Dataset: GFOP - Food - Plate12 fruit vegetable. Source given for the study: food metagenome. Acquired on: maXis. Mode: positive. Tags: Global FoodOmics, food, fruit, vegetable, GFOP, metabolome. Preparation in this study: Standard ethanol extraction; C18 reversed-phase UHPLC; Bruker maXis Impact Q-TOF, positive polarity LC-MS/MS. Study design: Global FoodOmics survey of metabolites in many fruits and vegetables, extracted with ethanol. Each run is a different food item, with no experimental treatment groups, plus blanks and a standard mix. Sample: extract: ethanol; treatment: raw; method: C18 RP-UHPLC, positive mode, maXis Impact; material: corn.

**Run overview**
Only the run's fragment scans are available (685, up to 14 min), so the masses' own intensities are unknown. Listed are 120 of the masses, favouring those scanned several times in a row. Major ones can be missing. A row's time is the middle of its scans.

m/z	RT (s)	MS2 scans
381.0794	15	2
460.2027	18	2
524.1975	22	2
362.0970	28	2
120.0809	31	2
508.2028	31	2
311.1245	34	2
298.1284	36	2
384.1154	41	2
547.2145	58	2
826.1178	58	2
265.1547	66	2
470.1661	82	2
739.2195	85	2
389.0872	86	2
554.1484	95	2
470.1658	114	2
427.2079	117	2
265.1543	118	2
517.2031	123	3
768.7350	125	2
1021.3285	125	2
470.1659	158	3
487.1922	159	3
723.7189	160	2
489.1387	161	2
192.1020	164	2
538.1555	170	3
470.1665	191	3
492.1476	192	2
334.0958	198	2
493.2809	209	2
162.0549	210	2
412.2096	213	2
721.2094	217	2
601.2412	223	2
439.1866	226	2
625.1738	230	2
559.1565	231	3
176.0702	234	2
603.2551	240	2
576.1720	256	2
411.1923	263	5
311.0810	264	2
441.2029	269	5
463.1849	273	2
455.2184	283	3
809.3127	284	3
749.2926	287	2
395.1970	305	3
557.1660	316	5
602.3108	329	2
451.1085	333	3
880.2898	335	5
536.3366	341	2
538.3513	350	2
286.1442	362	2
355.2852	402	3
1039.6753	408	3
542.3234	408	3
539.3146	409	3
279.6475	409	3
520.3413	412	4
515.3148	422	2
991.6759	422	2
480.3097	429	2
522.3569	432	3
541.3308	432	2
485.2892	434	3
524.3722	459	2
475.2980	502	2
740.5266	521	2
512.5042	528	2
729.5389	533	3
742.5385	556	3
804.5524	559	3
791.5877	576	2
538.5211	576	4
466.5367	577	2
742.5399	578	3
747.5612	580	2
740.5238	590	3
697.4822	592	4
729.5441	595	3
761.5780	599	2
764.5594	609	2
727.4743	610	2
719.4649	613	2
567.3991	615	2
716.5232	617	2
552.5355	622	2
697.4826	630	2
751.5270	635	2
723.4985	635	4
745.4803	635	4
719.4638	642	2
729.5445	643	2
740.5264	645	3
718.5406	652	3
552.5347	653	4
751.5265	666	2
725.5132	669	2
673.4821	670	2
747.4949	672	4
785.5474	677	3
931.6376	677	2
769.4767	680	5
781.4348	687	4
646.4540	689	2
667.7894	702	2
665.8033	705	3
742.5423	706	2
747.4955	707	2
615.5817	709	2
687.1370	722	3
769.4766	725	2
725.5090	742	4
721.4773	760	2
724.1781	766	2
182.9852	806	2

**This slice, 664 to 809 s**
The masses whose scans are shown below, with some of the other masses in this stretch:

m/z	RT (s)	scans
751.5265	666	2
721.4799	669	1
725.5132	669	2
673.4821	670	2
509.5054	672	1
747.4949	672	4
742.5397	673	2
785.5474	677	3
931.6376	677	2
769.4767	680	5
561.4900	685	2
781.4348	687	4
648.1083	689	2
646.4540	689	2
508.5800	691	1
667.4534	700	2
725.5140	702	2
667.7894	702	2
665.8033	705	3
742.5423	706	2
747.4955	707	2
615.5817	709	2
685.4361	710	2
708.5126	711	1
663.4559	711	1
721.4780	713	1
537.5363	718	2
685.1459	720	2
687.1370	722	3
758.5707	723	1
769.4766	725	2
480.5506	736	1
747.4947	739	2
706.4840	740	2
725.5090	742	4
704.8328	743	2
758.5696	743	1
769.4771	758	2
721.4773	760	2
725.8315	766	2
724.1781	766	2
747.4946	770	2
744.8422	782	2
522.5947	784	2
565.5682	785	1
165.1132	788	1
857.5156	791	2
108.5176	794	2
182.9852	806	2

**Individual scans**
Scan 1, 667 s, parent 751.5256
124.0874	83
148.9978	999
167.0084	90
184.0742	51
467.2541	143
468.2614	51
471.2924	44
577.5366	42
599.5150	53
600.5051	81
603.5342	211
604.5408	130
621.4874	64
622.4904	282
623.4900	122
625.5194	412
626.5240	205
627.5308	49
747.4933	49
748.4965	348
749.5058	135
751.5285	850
Likely formula C41H77O8P ([M+Na]+, ion C41H77NaO8P+). Likely class: Glycerophospholipids.
Annotated peaks:
- 751.5285 C41H77NaO8P+ (precursor)
- 627.5308 C39H72NaO4+
- 467.2541 C23H41NaO6P+
- 167.0084 C2H9NaO5P+
- 148.9978 C2H7NaO4P+

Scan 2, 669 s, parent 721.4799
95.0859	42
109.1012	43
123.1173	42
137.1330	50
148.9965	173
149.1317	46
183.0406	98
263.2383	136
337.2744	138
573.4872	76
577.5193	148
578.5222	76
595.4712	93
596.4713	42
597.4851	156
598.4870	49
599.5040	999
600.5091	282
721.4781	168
Likely formula C39H71O8P ([M+Na]+, ion C39H71NaO8P+).
Annotated peaks:
- 721.4781 C39H71NaO8P+ (precursor)
- 599.5040 C37H68NaO4+
- 597.4851 C37H66NaO4+
- 337.2744 C21H37O3+
- 263.2383 C18H31O+
- 149.1317 C11H17+
- 148.9965 C2H7NaO4P+
- 137.1330 C10H17+
- 123.1173 C9H15+
- 109.1012 C8H13+
- 95.0859 C7H11+

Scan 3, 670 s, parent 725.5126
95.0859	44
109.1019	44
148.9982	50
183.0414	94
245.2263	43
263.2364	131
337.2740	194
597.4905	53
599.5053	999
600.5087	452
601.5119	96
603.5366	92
Likely formula C41H73O8P ([M+H]+, ion C41H74O8P+).
Annotated peaks:
- 603.5366 C39H71O4+
- 599.5053 C39H67O4+
- 337.2740 C21H37O3+
- 263.2364 C18H31O+
- 245.2263 C18H29+
- 183.0414 C5H12O5P+
- 109.1019 C8H13+
- 95.0859 C7H11+

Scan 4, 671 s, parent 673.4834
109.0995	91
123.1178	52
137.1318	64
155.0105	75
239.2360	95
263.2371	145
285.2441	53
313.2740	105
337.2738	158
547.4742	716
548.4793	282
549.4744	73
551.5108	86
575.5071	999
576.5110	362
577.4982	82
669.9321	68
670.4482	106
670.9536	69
Likely formula C37H69O8P ([M+H]+, ion C37H70O8P+). Likely class: Glycerophospholipids.
Annotated peaks:
- 575.5071 C37H67O4+ (loss of H3PO4)
- 547.4742 C35H63O4+
- 337.2738 C21H37O3+
- 313.2740 C19H37O3+
- 285.2441 C17H33O3+
- 263.2371 C18H31O+
- 239.2360 C16H31O+
- 155.0105 C3H8O5P+
- 137.1318 C10H17+
- 123.1178 C9H15+

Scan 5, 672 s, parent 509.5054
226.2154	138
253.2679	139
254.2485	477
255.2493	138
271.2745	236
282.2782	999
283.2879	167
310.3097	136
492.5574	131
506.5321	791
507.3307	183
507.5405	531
Likely N-[2-(tetradecanoylamino)ethyl]hexadecanamide, CCCCCCCCCCCCCCCC(=O)NCCNC(=O)CCCCCCCCCCCCC or a close isomer (C32H64N2O2, [M+H]+). This scan alone may not settle the call.
Annotated peaks:
- 310.3097 C20H40NO+
- 282.2782 C18H36NO+
- 271.2745 C16H35N2O+
- 254.2485 C16H32NO+
- 226.2154 C14H28NO+

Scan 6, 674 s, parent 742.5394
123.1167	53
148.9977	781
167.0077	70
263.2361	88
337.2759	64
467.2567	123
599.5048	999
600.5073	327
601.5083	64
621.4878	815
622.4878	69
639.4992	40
Elutes with scan 3, and together they fit one molecule, C41H73O8P, as [M+H]+ there and [M+NH4]+ here. So this ion is probably C41H77NO8P+.
Annotated peaks:
- 622.4878 C40H64NO4+
- 621.4878 C34H70O7P+
- 599.5048 C39H67O4+
- 337.2759 C21H37O3+
- 263.2361 C18H31O+
- 123.1167 C9H15+

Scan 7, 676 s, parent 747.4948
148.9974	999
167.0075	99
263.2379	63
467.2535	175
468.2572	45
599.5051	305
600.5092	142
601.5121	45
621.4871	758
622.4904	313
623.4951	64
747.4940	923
Appears at about the same time as scan 3, and the two masses fit one molecule, C41H73O8P, as [M+H]+ there and [M+Na]+ here. [M+Na]+ of C41H73O8P; a weak lead is CCCCCC=CCC=CCCCCCCCC(=O)OCC(COP(=O)(O)OCC)OC(=O)CCCCCCCC=CCC=CCCCCC or something close to it. Likely class: Glycerophospholipids.
Annotated peaks:
- 747.4940 C41H73NaO8P+ (precursor)
- 263.2379 C18H31O+
- 167.0075 C2H9NaO5P+
- 148.9974 C2H7NaO4P+

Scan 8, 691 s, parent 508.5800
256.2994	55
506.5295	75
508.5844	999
Best ion formula, uncertain: C35H74N+.

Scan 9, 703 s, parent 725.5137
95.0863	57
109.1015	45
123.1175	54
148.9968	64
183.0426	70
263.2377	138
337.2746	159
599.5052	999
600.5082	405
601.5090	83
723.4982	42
Likely formula C41H73O8P ([M+H]+, ion C41H74O8P+).
Annotated peaks:
- 599.5052 C39H67O4+
- 337.2746 C21H37O3+
- 263.2377 C18H31O+
- 183.0426 C5H12O5P+
- 123.1175 C9H15+
- 109.1015 C8H13+
- 95.0863 C7H11+

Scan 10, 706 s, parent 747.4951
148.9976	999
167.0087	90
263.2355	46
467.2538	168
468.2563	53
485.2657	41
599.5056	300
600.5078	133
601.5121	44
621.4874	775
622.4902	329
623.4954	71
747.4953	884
Comes out with scan 9, and the two masses fit one molecule, C41H73O8P, as [M+H]+ there and [M+Na]+ here. [M+Na]+ of C41H73O8P; a weak lead is CCCCCC=CCC=CCCCCCCCC(=O)OCC(COP(=O)(O)OCC)OC(=O)CCCCCCCC=CCC=CCCCCC or something close to it. Likely class: Glycerophospholipids.
Annotated peaks:
- 747.4953 C41H73NaO8P+ (precursor)
- 167.0087 C2H9NaO5P+
- 148.9976 C2H7NaO4P+

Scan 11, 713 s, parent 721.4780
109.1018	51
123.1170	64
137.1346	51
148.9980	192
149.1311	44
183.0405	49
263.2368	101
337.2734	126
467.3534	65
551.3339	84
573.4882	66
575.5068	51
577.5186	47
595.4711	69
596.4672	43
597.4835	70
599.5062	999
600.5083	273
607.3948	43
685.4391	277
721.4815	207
Likely formula C39H71O8P ([M+Na]+, ion C39H71NaO8P+).
Annotated peaks:
- 721.4815 C39H71NaO8P+ (precursor)
- 599.5062 C37H68NaO4+
- 597.4835 C37H66NaO4+
- 575.5068 C37H67O4+
- 148.9980 C2H7NaO4P+
- 123.1170 C9H15+
- 109.1018 C8H13+

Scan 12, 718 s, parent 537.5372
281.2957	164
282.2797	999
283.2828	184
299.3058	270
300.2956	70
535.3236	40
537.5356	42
[M+H]+ of C34H68N2O2; a weak lead is N-[2-(hexadecanoylamino)ethyl]hexadecanamide, CCCCCCCCCCCCCCCC(=O)NCCNC(=O)CCCCCCCCCCCCCCC or something close to it. Likely class: Fatty Acyls.
Annotated peaks:
- 537.5356 C34H69N2O2+ (precursor)
- 299.3058 C18H39N2O+
- 282.2797 C18H36NO+
- 281.2957 C18H37N2+

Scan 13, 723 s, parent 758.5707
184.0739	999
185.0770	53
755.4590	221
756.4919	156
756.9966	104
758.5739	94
phosphatidylcholine; PC 34:2; C42H80NO8P; [M+H]+.
Annotated peaks:
- 758.5739 C42H81NO8P+ (precursor)
- 184.0739 C5H15NO4P+

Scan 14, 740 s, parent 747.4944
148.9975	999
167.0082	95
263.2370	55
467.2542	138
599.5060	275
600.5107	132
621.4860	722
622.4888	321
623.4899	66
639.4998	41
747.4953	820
[M+Na]+ of C41H73O8P; a weak lead is CCCCCC=CCC=CCCCCCCCC(=O)OCC(COP(=O)(O)OCC)OC(=O)CCCCCCCC=CCC=CCCCCC or something close to it. Likely class: Glycerophospholipids.
Annotated peaks:
- 747.4953 C41H73NaO8P+ (precursor)
- 263.2370 C18H31O+
- 167.0082 C2H9NaO5P+
- 148.9975 C2H7NaO4P+

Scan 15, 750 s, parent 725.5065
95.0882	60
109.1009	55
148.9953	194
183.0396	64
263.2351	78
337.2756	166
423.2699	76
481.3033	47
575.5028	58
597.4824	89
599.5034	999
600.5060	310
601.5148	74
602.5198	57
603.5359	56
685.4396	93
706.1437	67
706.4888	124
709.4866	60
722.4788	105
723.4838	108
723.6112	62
Appears at about the same time as scan 14, and together they fit one molecule, C41H73O8P, as [M+Na]+ there and [M+H]+ here. That would make the ion C41H74O8P+.
Annotated peaks:
- 709.4866 C40H70O8P+ (loss of CH4)
- 603.5359 C39H71O4+
- 599.5034 C39H67O4+
- 575.5028 C37H67O4+
- 337.2756 C21H37O3+
- 109.1009 C8H13+

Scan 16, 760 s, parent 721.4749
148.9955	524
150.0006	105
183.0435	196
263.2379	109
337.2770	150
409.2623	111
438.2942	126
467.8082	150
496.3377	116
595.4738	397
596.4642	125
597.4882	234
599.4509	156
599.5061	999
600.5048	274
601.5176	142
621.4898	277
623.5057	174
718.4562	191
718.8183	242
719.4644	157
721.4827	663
Best ion formula, uncertain: C39H71NaO8P+. This scan alone may not settle the call.

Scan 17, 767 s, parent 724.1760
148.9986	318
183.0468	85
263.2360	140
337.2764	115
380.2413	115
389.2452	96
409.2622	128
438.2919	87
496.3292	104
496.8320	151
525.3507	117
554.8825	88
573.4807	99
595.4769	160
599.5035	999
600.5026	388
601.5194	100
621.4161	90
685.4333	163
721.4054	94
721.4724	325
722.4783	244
Unknown.

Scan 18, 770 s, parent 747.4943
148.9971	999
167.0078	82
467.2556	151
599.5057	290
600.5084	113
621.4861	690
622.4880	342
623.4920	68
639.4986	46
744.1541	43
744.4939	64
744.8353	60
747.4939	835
[M+Na]+ of C41H73O8P; a weak lead is CCCCCC=CCC=CCCCCCCCC(=O)OCC(COP(=O)(O)OCC)OC(=O)CCCCCCCC=CCC=CCCCCC or something close to it. Likely class: Glycerophospholipids.
Annotated peaks:
- 167.0078 C2H9NaO5P+
- 148.9971 C2H7NaO4P+

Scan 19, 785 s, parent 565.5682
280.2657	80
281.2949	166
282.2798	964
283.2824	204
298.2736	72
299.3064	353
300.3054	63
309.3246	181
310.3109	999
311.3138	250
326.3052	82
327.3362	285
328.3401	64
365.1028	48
[M+H]+ of C36H72N2O2; a weak lead is N-[2-(hexadecanoylamino)ethyl]octadecanamide, CCCCCCCCCCCCCCCCCC(=O)NCCNC(=O)CCCCCCCCCCCCCCC or something close to it. Likely class: Fatty Acyls.
Annotated peaks:
- 327.3362 C20H43N2O+
- 326.3052 C20H40NO2+
- 310.3109 C20H40NO+
- 309.3246 C20H41N2+
- 299.3064 C18H39N2O+
- 298.2736 C18H36NO2+
- 282.2798 C18H36NO+
- 281.2949 C18H37N2+
- 280.2657 C18H34NO+

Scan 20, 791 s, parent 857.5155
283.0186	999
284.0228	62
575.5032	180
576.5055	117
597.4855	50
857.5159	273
Likely formula C43H79O13P ([M+Na]+, ion C43H79NaO13P+). Likely class: Glycerophospholipids.
Annotated peaks:
- 857.5159 C43H79NaO13P+ (precursor)
- 283.0186 C6H13NaO9P+

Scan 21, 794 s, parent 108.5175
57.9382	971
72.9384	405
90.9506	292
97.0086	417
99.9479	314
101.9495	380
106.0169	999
Reads as inorganic or metal-containing ion. This scan alone may not settle the call.

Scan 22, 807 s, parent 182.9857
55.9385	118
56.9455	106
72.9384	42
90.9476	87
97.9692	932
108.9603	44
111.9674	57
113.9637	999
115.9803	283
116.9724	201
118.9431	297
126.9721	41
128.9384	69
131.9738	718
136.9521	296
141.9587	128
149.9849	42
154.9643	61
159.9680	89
Reads as inorganic or metal-containing ion.

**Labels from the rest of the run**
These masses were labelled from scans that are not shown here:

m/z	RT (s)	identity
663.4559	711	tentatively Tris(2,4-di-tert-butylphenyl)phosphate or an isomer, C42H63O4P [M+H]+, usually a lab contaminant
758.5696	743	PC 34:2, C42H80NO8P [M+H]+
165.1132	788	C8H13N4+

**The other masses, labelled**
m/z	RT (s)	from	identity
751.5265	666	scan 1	probably C41H77O8P [M+Na]+
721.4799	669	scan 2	probably C39H71O8P [M+Na]+
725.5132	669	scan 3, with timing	probably [M+H]+ of the molecule that gives 747.4949 (C41H73O8P)
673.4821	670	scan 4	probably C37H69O8P [M+H]+
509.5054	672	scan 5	likely N-[2-(tetradecanoylamino)ethyl]hexadecanamide or an isomer, C32H64N2O2 [M+H]+, usually a lab contaminant
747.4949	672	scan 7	tentatively CCCCCC=CCC=CCCCCCCCC(=O)OCC(COP(=O)(O)OCC)OC(=O)CCCCCCCC=CCC=CCCCCC or an isomer, C41H73O8P [M+Na]+
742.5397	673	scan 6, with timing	probably [M+NH4]+ of the molecule that gives 747.4949 (C41H73O8P)
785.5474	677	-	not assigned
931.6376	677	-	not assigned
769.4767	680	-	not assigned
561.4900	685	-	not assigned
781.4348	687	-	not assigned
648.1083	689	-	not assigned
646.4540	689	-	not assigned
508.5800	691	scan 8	tentatively C35H74N+
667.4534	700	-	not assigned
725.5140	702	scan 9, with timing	probably [M+H]+ of the molecule that gives 747.4955 (C41H73O8P)
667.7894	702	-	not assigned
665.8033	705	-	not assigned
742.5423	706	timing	probably [M+NH4]+ of the molecule that gives 747.4955 (C41H73O8P)
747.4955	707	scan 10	tentatively CCCCCC=CCC=CCCCCCCCC(=O)OCC(COP(=O)(O)OCC)OC(=O)CCCCCCCC=CCC=CCCCCC or an isomer, C41H73O8P [M+Na]+
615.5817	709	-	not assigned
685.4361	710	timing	probably [M+Na]+ of the molecule that gives 663.4559 (tentatively Tris(2,4-di-tert-butylphenyl)phosphate or an isomer), usually a lab contaminant
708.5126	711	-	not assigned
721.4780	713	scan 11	probably C39H71O8P [M+Na]+
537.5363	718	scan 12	tentatively N-[2-(hexadecanoylamino)ethyl]hexadecanamide or an isomer, C34H68N2O2 [M+H]+, usually a lab contaminant
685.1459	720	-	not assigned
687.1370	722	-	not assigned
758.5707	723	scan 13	PC 34:2, C42H80NO8P [M+H]+
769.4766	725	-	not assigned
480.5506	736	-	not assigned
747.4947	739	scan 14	tentatively CCCCCC=CCC=CCCCCCCCC(=O)OCC(COP(=O)(O)OCC)OC(=O)CCCCCCCC=CCC=CCCCCC or an isomer, C41H73O8P [M+Na]+
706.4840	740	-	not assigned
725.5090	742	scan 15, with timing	probably [M+H]+ of the molecule that gives 747.4947 (C41H73O8P)
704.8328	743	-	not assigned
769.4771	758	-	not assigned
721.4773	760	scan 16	tentatively C39H71NaO8P+
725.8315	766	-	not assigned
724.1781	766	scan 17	not assigned
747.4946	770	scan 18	tentatively CCCCCC=CCC=CCCCCCCCC(=O)OCC(COP(=O)(O)OCC)OC(=O)CCCCCCCC=CCC=CCCCCC or an isomer, C41H73O8P [M+Na]+
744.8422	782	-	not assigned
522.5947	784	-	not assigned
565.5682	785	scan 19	tentatively N-[2-(hexadecanoylamino)ethyl]octadecanamide or an isomer, C36H72N2O2 [M+H]+, usually a lab contaminant
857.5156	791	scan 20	probably C43H79O13P [M+Na]+
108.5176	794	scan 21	probably an inorganic or metal-containing ion
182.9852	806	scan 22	probably an inorganic or metal-containing ion

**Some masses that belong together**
- At 672 s, 3 masses probably come from one molecule, tentatively CCCCCC=CCC=CCCCCCCCC(=O)OCC(COP(=O)(O)OCC)OC(=O)CCCCCCCC=CCC=CCCCCC or an isomer (C41H73O8P): 747.4949 [M+Na]+, 725.5132 [M+H]+ and 742.5397 [M+NH4]+.
- At 707 s, 3 masses probably come from one molecule, tentatively CCCCCC=CCC=CCCCCCCCC(=O)OCC(COP(=O)(O)OCC)OC(=O)CCCCCCCC=CCC=CCCCCC or an isomer (C41H73O8P): 747.4955 [M+Na]+, 725.5140 [M+H]+ and 742.5423 [M+NH4]+.
- At 711 s, 2 masses probably come from one molecule, tentatively Tris(2,4-di-tert-butylphenyl)phosphate or an isomer (C42H63O4P), usually a lab contaminant: 663.4559 [M+H]+ and 685.4361 [M+Na]+.
- At 739 s, 2 masses probably come from one molecule, tentatively CCCCCC=CCC=CCCCCCCCC(=O)OCC(COP(=O)(O)OCC)OC(=O)CCCCCCCC=CCC=CCCCCC or an isomer (C41H73O8P): 747.4947 [M+Na]+ and 725.5090 [M+H]+.